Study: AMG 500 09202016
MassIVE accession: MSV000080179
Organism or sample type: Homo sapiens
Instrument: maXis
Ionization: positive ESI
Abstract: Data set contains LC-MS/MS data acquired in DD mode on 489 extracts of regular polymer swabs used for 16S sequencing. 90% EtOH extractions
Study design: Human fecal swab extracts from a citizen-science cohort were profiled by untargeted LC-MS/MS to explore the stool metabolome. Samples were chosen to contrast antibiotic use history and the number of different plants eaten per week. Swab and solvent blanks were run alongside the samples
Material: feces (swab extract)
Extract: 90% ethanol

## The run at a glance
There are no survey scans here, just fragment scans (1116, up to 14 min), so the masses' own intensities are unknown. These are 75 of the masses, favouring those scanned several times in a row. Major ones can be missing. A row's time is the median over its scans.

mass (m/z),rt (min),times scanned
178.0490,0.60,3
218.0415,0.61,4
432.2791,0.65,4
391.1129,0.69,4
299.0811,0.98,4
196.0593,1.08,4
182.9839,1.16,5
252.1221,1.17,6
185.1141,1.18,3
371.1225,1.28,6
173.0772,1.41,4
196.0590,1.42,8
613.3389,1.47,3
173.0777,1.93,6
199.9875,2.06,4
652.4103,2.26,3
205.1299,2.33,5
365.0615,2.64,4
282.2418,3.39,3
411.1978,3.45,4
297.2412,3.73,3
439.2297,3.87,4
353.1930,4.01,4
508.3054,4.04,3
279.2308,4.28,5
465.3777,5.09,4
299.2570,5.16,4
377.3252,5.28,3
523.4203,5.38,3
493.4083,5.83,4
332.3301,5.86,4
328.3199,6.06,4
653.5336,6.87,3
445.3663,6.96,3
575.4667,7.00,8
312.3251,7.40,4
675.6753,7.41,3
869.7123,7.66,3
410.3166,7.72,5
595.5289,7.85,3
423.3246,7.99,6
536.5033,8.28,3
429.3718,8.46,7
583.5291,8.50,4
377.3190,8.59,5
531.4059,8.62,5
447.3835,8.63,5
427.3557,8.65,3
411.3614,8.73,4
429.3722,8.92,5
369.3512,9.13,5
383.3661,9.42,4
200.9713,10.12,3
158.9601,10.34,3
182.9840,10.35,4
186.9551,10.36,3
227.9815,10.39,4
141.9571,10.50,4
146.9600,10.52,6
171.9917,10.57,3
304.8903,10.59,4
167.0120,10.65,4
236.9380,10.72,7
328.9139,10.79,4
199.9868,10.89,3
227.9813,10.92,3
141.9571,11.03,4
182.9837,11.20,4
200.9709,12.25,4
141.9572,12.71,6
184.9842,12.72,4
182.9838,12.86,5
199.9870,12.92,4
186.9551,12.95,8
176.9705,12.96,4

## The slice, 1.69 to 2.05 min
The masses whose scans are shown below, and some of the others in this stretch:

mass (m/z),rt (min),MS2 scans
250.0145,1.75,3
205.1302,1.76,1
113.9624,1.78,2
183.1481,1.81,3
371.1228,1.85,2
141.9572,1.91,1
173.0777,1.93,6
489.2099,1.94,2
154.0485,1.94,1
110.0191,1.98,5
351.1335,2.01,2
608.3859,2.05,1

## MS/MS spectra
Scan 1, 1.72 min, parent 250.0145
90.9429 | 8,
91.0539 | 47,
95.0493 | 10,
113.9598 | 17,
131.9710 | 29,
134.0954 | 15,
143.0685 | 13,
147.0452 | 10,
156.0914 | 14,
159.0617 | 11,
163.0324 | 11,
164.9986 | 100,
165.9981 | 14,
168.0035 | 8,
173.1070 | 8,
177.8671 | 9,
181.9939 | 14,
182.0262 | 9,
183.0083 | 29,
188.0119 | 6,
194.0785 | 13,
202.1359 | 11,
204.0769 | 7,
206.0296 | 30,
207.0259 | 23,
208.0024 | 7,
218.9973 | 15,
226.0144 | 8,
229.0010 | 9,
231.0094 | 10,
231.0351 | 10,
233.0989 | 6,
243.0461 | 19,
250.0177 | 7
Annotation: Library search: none. No formula scored well. Small ions: 91.0539 C7H7+.

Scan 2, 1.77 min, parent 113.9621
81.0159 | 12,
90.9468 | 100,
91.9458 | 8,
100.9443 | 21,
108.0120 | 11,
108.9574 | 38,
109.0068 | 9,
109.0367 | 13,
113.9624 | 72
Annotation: Reads as iron adduct ion (FeC2H4NO+). A better scan would help confirm this.

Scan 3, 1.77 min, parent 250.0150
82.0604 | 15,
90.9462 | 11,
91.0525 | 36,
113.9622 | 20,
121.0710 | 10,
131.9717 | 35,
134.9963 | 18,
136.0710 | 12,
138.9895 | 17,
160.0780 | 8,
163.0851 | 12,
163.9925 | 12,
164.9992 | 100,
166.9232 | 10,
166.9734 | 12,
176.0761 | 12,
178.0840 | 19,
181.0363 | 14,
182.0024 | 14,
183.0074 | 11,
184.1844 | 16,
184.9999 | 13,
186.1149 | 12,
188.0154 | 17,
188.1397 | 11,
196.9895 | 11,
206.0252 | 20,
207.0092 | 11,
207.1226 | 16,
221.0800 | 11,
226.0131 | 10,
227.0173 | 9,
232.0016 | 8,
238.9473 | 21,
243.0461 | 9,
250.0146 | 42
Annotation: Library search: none. No formula scored well. Losses from the precursor: HNCO to 207.0092, CO2 to 206.0252.

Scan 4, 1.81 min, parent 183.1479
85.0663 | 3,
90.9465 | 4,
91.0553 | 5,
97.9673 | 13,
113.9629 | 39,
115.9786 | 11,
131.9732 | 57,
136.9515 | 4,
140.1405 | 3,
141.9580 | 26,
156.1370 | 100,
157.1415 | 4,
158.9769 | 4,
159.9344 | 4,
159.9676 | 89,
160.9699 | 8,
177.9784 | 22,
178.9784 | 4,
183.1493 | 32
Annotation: Ion C10H19N2O+, likely [M+H]+ of C10H18N2O; structure open. Some main peaks are unassigned, so the spectrum may be mixed.

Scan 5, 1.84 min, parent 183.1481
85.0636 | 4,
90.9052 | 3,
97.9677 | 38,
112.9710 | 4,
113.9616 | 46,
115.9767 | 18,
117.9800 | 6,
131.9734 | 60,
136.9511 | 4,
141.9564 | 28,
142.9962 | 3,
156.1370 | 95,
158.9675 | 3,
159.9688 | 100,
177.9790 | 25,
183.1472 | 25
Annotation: Ion C10H19N2O+, likely [M+H]+ of C10H18N2O; structure open. Some main peaks are unassigned, so the spectrum may be mixed.

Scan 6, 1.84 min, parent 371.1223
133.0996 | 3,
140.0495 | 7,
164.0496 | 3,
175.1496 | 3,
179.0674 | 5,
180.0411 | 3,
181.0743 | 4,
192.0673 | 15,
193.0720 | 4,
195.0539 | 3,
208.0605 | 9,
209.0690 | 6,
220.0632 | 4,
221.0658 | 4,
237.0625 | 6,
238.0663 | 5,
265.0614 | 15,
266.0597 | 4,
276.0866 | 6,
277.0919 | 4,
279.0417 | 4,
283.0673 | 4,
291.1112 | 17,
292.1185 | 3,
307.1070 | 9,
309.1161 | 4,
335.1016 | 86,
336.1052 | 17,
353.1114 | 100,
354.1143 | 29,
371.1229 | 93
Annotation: The ion is C19H19N2O6+.
Peak assignments: 140.0495 = C10H6N+ | 181.0743 = C12H9N2+ | 192.0673 = C13H8N2+• | 209.0690 = C13H9N2O+ | 237.0625 = C14H9N2O2+ | 291.1112 = C18H15N2O2+ loss of CH4O4 | 307.1070 = C18H15N2O3+ loss of CH2O2 + H2O | 335.1016 = C19H15N2O4+ loss of 2 H2O | 353.1114 = C19H17N2O5+ loss of H2O | 371.1229 = C19H19N2O6+ (precursor)

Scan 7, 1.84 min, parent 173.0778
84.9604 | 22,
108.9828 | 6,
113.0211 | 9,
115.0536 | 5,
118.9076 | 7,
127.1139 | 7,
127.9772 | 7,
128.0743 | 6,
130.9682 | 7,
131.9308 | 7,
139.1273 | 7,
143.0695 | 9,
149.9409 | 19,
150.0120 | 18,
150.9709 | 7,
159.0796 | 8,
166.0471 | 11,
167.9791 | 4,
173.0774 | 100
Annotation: Tentative composition C6H14NaO4+. Another ion of the same compound would help confirm this.

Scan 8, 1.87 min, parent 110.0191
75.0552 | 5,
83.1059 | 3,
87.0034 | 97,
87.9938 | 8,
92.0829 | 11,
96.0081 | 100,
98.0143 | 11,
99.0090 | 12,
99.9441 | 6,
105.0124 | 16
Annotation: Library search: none. No formula scored well.

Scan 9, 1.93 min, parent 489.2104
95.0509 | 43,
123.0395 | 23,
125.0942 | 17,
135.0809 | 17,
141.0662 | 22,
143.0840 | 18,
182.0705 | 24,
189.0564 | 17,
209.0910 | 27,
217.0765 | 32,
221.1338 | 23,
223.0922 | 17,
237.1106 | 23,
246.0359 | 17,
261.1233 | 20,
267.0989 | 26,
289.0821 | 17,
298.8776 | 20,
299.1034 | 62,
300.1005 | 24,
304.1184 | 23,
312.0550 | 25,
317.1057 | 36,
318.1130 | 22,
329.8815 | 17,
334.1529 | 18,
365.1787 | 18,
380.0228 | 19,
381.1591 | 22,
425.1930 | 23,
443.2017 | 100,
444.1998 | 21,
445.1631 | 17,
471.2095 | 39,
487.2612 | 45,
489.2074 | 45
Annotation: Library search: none. No formula scored well. Losses from the precursor: CH2O2 to 443.2017, CH2O2 + H2O to 425.1930. Small ions: 143.0840 C11H11+.

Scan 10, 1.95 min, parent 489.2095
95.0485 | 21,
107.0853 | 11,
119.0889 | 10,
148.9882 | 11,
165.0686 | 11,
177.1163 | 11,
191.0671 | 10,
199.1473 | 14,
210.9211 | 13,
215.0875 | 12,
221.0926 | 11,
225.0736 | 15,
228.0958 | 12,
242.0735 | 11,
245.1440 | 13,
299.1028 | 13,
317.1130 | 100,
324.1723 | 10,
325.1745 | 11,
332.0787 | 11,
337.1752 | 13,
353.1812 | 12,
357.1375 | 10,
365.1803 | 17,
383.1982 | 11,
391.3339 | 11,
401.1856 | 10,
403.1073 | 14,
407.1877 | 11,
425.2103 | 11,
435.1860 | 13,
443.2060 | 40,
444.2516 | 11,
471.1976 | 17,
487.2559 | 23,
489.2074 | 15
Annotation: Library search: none. No formula scored well. Losses from the precursor: H2O to 471.1976. Small ions: 107.0853 C8H11+.

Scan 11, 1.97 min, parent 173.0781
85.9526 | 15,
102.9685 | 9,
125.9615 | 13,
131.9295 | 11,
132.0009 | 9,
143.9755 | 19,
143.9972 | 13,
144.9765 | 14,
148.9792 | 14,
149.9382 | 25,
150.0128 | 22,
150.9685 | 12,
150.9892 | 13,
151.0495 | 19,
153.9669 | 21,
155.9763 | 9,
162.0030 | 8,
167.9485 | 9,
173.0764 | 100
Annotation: Tentative composition C6H14NaO4+. Another ion of the same compound would help confirm this. Some main peaks are unassigned, so the spectrum may be mixed.

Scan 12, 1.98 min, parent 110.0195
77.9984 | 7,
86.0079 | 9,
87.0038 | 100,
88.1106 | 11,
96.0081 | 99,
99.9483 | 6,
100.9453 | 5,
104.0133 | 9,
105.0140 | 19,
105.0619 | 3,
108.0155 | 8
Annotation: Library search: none. No formula scored well.

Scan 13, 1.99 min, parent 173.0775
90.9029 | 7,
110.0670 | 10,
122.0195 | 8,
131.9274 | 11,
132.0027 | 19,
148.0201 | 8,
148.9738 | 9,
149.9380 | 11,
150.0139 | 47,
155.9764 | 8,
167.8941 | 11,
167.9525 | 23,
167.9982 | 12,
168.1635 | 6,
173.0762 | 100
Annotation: The ion is C6H14NaO4+. Another ion of the same compound would help confirm this. Some main peaks are unassigned, so the spectrum may be mixed.

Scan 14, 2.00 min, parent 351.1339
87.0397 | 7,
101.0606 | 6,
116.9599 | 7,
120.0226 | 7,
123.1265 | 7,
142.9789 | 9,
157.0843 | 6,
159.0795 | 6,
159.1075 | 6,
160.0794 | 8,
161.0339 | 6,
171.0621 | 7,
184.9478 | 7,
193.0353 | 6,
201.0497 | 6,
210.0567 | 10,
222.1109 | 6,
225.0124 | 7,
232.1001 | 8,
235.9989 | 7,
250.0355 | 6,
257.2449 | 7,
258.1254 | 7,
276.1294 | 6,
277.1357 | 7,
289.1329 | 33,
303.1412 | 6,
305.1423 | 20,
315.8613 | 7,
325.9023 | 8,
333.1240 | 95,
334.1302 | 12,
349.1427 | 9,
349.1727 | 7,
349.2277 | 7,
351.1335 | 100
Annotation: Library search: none. Candidate ion formulas, none certain: C17H23N2O4S+ 0.12.

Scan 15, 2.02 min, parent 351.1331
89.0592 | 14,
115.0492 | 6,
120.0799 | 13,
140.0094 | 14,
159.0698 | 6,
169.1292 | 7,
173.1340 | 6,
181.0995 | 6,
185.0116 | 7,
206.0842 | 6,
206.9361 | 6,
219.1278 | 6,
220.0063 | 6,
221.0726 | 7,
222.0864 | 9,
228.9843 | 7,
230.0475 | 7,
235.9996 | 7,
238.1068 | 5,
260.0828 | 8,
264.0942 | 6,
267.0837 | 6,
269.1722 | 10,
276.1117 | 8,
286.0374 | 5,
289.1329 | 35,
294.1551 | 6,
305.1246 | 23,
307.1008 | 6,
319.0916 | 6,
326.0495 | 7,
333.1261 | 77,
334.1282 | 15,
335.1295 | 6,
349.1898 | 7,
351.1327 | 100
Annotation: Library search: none. No formula scored well. Small ions: 120.0799 C8H10N+, 115.0492 C4H7N2O2+, 89.0592 C4H9O2+.

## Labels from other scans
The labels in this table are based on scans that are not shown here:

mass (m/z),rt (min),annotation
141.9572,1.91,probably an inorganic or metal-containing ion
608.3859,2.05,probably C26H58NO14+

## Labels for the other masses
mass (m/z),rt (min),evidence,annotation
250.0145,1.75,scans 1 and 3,unknown
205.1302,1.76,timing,probably [M+Na]+ of the molecule that gives 183.1481 (C10H18N2O)
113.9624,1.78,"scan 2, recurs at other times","probably an iron adduct ion (perhaps background, or a peak's tail)"
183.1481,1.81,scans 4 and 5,probably C10H18N2O [M+H]+ (the spectrum may be mixed)
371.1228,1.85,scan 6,C19H19N2O6+
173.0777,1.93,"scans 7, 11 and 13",tentatively C6H14NaO4+
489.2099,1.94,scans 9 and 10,unknown
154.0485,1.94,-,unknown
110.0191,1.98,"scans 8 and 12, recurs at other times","unknown (perhaps background, or a peak's tail)"
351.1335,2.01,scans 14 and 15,unknown

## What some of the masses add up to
- At 1.81 min, 2 masses probably come from one molecule, C10H18N2O: 183.1481 [M+H]+ and 205.1302 [M+Na]+.